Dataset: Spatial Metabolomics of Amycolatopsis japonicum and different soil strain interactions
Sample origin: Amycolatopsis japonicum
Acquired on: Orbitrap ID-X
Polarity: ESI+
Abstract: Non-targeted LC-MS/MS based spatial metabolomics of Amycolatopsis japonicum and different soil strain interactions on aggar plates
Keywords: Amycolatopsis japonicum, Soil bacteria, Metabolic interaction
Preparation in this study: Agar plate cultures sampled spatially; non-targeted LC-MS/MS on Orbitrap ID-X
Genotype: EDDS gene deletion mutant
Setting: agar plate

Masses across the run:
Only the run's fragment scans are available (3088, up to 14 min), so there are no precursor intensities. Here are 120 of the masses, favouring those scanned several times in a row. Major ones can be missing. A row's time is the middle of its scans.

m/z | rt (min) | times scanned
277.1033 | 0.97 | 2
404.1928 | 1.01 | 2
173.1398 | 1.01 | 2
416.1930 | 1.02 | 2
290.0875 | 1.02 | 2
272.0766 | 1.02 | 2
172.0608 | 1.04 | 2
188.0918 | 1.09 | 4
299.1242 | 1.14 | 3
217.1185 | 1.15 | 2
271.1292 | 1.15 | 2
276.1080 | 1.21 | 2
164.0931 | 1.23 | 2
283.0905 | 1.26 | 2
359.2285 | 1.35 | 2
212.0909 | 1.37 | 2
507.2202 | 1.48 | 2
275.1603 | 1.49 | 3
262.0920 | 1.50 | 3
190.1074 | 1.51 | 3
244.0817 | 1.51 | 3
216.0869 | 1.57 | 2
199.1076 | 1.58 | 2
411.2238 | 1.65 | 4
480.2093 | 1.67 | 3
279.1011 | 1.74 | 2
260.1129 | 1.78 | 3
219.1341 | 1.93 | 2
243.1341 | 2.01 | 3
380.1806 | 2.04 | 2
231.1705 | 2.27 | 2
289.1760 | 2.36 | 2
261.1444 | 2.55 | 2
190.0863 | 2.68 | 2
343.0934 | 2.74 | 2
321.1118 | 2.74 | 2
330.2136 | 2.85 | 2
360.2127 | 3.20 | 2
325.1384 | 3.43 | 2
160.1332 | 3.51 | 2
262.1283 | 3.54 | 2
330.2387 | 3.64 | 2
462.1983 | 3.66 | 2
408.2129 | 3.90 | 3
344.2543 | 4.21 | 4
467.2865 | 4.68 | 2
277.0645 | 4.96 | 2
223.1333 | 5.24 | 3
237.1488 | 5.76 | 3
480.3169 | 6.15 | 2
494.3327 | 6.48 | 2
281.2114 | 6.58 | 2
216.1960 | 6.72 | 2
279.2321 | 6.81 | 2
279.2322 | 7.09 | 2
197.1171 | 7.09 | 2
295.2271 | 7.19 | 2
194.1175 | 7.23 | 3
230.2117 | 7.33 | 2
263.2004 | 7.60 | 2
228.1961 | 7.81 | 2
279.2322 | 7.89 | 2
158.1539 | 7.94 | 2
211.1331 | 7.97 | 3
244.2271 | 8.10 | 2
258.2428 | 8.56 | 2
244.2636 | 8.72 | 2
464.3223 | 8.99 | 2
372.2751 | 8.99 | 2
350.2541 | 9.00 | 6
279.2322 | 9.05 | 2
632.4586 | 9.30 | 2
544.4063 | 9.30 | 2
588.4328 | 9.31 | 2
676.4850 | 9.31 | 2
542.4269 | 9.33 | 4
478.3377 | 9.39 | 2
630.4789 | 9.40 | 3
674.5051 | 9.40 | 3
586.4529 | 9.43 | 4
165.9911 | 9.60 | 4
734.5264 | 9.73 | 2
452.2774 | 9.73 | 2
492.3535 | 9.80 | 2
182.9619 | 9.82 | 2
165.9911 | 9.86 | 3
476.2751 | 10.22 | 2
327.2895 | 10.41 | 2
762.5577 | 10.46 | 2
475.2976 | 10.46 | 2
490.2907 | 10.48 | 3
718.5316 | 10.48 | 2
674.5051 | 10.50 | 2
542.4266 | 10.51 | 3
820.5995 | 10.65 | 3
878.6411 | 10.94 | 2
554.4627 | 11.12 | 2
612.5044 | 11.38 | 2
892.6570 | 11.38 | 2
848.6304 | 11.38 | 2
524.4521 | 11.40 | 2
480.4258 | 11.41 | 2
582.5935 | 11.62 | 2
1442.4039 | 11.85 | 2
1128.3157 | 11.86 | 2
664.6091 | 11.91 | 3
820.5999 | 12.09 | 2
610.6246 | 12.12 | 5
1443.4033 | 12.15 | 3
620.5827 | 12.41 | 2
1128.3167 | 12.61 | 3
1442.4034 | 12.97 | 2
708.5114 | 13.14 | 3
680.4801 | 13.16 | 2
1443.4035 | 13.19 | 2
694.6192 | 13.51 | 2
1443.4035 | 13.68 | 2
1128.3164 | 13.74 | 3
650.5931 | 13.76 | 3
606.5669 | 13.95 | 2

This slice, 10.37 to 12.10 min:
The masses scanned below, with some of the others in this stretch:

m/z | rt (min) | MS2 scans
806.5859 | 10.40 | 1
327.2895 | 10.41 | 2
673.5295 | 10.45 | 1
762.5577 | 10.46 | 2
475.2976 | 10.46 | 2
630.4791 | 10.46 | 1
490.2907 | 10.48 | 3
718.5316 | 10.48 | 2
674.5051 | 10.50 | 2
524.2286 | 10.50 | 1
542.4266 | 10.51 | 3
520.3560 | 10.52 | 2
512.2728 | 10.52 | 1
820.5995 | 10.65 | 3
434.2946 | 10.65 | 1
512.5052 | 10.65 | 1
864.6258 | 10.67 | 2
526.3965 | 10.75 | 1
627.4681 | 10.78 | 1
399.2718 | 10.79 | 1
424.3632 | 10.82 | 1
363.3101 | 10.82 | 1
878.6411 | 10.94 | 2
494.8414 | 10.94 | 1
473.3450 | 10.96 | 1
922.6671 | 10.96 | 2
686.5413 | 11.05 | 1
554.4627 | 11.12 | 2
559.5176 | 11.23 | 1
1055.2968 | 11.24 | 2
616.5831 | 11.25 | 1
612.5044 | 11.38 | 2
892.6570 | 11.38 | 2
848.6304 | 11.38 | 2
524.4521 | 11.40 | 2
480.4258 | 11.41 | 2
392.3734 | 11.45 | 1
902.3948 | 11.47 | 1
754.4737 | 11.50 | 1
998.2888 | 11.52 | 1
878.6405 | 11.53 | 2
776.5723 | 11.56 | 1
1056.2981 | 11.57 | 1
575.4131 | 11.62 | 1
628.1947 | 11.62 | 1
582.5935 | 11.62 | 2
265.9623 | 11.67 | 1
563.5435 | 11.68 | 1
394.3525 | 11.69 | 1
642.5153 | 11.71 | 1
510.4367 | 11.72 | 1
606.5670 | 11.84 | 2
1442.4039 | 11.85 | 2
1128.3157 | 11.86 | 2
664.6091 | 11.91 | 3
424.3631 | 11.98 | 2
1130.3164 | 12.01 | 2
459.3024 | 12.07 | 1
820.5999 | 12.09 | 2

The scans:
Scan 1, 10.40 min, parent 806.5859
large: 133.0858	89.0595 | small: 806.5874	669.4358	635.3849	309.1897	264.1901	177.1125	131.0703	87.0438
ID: Likely formula C39H80O15 ([M+NH4]+, ion C39H84NO15+). Confidence 0.74. Class: Organooxygen compounds.
Peaks: m/z 87.0438 C4H7O2+; m/z 89.0595 C4H9O2+; m/z 131.0703 C6H11O3+; m/z 133.0858 C6H13O3+; m/z 177.1125 C8H17O4+; m/z 309.1897 C14H29O7+; m/z 635.3849 C28H59O15+; m/z 806.5874 precursor

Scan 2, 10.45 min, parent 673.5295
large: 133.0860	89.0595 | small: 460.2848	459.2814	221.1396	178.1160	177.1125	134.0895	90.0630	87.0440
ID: Likely formula C34H70O11 ([M+NH4]+, ion C34H74NO11+). Confidence 0.85. Class: Organooxygen compounds. The selected precursor is its M+1 isotope peak.

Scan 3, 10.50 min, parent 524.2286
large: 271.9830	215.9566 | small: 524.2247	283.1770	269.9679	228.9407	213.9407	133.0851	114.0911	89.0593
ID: By mass alone: 114.0911 C6H12NO+, 89.0593 C4H9O2+. Formula: undetermined. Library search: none.

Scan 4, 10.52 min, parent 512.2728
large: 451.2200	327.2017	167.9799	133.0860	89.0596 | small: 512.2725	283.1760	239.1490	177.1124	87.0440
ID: By mass alone: 133.0860 C6H13O3+, 89.0596 C4H9O2+. Formula: undetermined. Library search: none.

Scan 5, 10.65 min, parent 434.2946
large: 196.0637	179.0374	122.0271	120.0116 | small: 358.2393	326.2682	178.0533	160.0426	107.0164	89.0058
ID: Tentatively CCCCCCCCCCCCCCCC(=O)NC(CSCC(O)CO)C(=O)O or a related isomer (C22H43NO5S, [M+H]+). Confidence 0.51. Class: Carboxylic acids and derivatives.
Peaks: m/z 89.0058 C3H5OS+; m/z 107.0164 C3H7O2S+; m/z 120.0116 C3H6NO2S+; m/z 122.0271 C3H8NO2S+; m/z 160.0426 C6H10NO2S+; m/z 178.0533 C6H12NO3S+; m/z 179.0374 C6H11O4S+; m/z 196.0637 C6H14NO4S+; m/z 326.2682 C19H36NO3+; m/z 358.2393 C19H36NO3S+ loss of C3H8O2

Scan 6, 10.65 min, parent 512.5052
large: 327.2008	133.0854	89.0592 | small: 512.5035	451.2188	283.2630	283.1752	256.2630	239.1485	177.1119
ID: Likely formula C32H65NO3 ([M+H]+, ion C32H66NO3+). A better scan would help confirm this. Confidence 0.86.
Peaks: m/z 256.2630 C16H34NO+; m/z 283.2630 C18H35O2+; m/z 512.5035 precursor

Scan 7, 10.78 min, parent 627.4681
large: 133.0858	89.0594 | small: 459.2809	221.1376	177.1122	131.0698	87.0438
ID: Tentatively CCCCCCCCCCCCOCCOCCOCCOCCOCCOCCOCCOCCOCCOCCO or a related isomer (C32H66O11, [M+H]+). Confidence 0.55. Class: Organooxygen compounds.
Peaks: m/z 87.0438 C4H7O2+; m/z 89.0594 C4H9O2+; m/z 133.0858 C6H13O3+; m/z 177.1122 C8H17O4+; m/z 459.2809 C20H43O11+

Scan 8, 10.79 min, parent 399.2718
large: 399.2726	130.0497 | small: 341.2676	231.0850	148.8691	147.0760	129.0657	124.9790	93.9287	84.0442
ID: By mass alone: 147.0760 C5H11N2O3+, 130.0497 C5H8NO3+, 129.0657 C5H9N2O2+, 84.0442 C4H6NO+. Formula: undetermined. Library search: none.

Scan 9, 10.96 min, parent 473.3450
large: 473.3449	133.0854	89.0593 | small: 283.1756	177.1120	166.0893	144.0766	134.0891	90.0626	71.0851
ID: Tentatively Hexaethylene glycol monododecyl ether, CCCCCCCCCCCCOCCOCCOCCOCCOCCOCCO or a related isomer (C24H50O7, [M+Na]+). Confidence 0.53. Class: Organooxygen compounds.
Peaks: m/z 71.0851 C5H11+; m/z 283.1756 C12H27O7+; m/z 473.3449 precursor

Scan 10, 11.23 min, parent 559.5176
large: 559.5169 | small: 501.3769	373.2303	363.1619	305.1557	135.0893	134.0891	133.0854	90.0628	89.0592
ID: Ion formula C34H68N2NaO2+; adduct and structure open. This ion alone may not settle the call.

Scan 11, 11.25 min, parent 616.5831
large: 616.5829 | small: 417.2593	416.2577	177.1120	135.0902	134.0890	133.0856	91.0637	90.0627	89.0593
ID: By mass alone: 133.0856 C6H13O3+, 89.0593 C4H9O2+. Formula: undetermined. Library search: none.

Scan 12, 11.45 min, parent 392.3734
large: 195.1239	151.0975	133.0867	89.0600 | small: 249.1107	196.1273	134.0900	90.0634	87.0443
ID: By mass alone: 151.0975 C7H11N4+, 89.0600 C4H9O2+, 87.0443 C4H7O2+. Formula: undetermined. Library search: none.

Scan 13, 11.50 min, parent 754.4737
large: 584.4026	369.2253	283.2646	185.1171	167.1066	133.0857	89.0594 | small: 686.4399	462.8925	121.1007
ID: Likely Nonactin, CC1CC2CCC(O2)C(C)C(=O)OC(C)CC2CCC(O2)C(C)C(=O)OC(C)CC2CCC(O2)C(C)C(=O)OC(C)CC2CCC(O2)C(C)C(=O)O1 (C40H64O12, [M+NH4]+). Confidence 0.71. Class: Macrolides and analogues.
Candidates for C40H64O12 [M+NH4]+, with the chance of each: Nonactin, CC1CC2CCC(O2)C(C)C(=O)OC(C)CC2CCC(O2)C(C)C(=O)OC(C)CC2CCC(O2)C(C)C(=O)OC(C)CC2CCC(O2)C(C)C(=O)O1 (71%); not listed (29%)
Peaks: m/z 89.0594 C4H9O2+; m/z 121.1007 C9H13+; m/z 133.0857 C6H13O3+; m/z 167.1066 C10H15O2+; m/z 185.1171 C10H17O3+; m/z 369.2253 C20H33O6+

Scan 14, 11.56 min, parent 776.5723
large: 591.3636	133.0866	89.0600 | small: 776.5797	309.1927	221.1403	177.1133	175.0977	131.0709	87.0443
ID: Tentative composition C38H82NO14+. Confidence 0.50. Class: Organooxygen compounds.
Candidates for C38H78O14 [M+NH4]+, with the chance of each: CCCCCCCCCCCCOCCOCCOCCOCCOCCOCCOCCOCCOCCOCCOCCOCCOCCO (42%); not listed (58%)
Peaks: m/z 87.0443 C4H7O2+; m/z 89.0600 C4H9O2+; m/z 131.0709 C6H11O3+; m/z 133.0866 C6H13O3+; m/z 776.5797 precursor

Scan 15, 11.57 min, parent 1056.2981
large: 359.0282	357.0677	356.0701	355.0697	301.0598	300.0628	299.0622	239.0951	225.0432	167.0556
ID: Reads as siloxane background ion. Confidence 0.95.

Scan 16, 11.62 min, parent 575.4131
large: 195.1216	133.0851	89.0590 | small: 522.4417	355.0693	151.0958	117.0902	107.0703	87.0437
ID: Likely formula C29H60O9 ([M+Na]+, ion C29H60NaO9+). Confidence 0.87. Class: Organooxygen compounds. This ion alone may not settle the call.
Peaks: m/z 87.0437 C4H7O2+; m/z 89.0590 C4H9O2+; m/z 107.0703 C4H11O3+; m/z 117.0902 C6H13O2+; m/z 133.0851 C6H13O3+; m/z 151.0958 C6H15O4+; m/z 195.1216 C8H19O5+

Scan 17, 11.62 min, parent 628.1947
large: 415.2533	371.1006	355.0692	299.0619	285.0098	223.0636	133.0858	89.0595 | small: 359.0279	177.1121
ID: By mass alone: 133.0858 C6H13O3+, 89.0595 C4H9O2+. Formula: undetermined. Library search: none.

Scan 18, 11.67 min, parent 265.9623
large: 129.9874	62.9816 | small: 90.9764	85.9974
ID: Reads as inorganic or metal-containing ion. Confidence 0.80.

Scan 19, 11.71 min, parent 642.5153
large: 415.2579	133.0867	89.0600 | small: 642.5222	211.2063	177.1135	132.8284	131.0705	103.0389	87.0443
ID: Likely formula C33H68O10 ([M+NH4]+, ion C33H72NO10+). Confidence 0.87.
Candidates for C33H68O10 [M+NH4]+, with the chance of each: CCCCCCCCCCCCCCCOCCOCCOCCOCCOCCOCCOCCOCCOCCO (46%); CCCCCCCCCCCCCC(C)OCCOCCOCCOCCOCCOCCOCCOCCOCCO (in silico) (3%); not listed (51%)
Peaks: m/z 87.0443 C4H7O2+; m/z 89.0600 C4H9O2+; m/z 103.0389 C4H7O3+; m/z 131.0705 C6H11O3+; m/z 133.0867 C6H13O3+; m/z 211.2063 C14H27O+

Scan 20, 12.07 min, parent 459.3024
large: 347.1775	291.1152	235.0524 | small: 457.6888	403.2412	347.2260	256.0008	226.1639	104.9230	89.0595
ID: Likely formula C28H43O3P ([M+H]+, ion C28H44O3P+). Confidence 0.88. Class: Benzene and substituted derivatives.
Candidates for C28H43O3P [M+H]+, with the chance of each: bis(2,4-ditert-butylphenyl) hydrogen phosphite, CC(C)(C)c1ccc(OP(O)Oc2ccc(C(C)(C)C)cc2C(C)(C)C)c(C(C)(C)C)c1 (49%); bis(3,5-ditert-butylphenyl) hydrogen phosphite, CC(C)(C)c1cc(OP(O)Oc2cc(C(C)(C)C)cc(C(C)(C)C)c2)cc(C(C)(C)C)c1 (3%); bis(3,4-ditert-butylphenyl) hydrogen phosphite, CC(C)(C)c1ccc(OP(O)Oc2ccc(C(C)(C)C)c(C(C)(C)C)c2)cc1C(C)(C)C (3%); not listed (45%)
Peaks: m/z 235.0524 C12H12O3P+; m/z 347.1775 C20H28O3P+

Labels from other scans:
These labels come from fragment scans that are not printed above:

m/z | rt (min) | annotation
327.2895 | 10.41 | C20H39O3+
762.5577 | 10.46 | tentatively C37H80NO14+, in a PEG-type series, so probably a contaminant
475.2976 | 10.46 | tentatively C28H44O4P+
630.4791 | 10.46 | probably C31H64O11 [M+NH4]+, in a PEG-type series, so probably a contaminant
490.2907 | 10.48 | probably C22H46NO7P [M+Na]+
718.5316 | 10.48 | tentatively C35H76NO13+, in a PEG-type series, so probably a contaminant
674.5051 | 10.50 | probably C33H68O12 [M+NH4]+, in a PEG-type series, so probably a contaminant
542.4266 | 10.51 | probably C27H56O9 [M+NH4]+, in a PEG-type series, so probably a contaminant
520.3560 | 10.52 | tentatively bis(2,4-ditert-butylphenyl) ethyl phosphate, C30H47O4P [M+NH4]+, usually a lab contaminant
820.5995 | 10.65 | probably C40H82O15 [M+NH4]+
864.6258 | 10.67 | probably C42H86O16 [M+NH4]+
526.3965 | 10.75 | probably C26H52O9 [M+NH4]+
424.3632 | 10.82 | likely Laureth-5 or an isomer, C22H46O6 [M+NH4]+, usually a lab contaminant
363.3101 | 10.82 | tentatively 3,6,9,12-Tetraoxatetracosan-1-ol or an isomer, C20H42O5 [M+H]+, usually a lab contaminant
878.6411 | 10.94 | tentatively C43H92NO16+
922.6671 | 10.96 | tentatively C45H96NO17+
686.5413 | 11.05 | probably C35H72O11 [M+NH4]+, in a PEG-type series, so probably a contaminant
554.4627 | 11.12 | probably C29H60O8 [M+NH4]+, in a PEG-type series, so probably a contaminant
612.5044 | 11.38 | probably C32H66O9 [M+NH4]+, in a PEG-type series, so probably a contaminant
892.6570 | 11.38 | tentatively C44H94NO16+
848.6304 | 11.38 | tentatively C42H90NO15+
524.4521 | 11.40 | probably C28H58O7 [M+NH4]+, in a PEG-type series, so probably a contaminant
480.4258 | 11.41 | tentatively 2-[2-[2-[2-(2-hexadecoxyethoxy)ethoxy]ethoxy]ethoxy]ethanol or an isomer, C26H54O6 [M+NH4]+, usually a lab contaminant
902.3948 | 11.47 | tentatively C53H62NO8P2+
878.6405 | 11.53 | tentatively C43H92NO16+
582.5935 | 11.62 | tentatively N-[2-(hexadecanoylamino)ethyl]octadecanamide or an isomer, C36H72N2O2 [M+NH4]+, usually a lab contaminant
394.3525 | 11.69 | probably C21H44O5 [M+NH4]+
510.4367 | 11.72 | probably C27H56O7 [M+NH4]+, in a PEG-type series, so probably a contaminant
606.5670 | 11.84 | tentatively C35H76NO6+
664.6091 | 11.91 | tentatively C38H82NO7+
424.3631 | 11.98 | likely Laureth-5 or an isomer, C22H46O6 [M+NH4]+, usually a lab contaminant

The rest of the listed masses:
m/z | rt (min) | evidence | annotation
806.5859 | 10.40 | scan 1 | probably C39H80O15 [M+NH4]+, in a PEG-type series, so probably a contaminant
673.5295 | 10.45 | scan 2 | perhaps an isotope peak of C34H74NO11+
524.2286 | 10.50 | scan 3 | not assigned
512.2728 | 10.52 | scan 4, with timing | probably [M+2Na-H]+ of the molecule that gives 490.2907 (C22H46NO7P)
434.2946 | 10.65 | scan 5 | tentatively CCCCCCCCCCCCCCCC(=O)NC(CSCC(O)CO)C(=O)O or an isomer, C22H43NO5S [M+H]+
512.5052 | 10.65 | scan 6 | probably C32H65NO3 [M+H]+
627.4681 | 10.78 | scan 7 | tentatively CCCCCCCCCCCCOCCOCCOCCOCCOCCOCCOCCOCCOCCOCCO or an isomer, C32H66O11 [M+H]+, usually a lab contaminant
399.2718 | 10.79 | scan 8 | not assigned
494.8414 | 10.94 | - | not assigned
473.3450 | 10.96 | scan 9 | tentatively Hexaethylene glycol monododecyl ether or an isomer, C24H50O7 [M+Na]+, usually a lab contaminant
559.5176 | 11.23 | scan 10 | probably C34H68N2NaO2+
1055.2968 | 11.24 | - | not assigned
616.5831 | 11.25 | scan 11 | not assigned
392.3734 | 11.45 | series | probably a PEG-type polymer or detergent, in a series with steps of C2H4O
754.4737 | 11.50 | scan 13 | likely Nonactin, C40H64O12 [M+NH4]+
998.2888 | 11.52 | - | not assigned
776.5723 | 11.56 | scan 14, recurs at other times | tentatively C38H82NO14+ (perhaps background, or a peak's tail)
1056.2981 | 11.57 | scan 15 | probably a siloxane background ion
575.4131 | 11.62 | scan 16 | probably C29H60O9 [M+Na]+
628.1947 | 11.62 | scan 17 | not assigned
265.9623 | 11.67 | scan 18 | probably an inorganic or metal-containing ion
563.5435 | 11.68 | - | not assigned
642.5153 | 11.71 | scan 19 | probably C33H68O10 [M+NH4]+
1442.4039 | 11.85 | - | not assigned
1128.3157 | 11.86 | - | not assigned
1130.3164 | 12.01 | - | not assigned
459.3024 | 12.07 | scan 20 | probably C28H43O3P [M+H]+
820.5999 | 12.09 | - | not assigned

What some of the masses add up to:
- At 10.48 min, 2 masses probably come from one molecule, C22H46NO7P: 490.2907 [M+Na]+ and 512.2728 [M+2Na-H]+.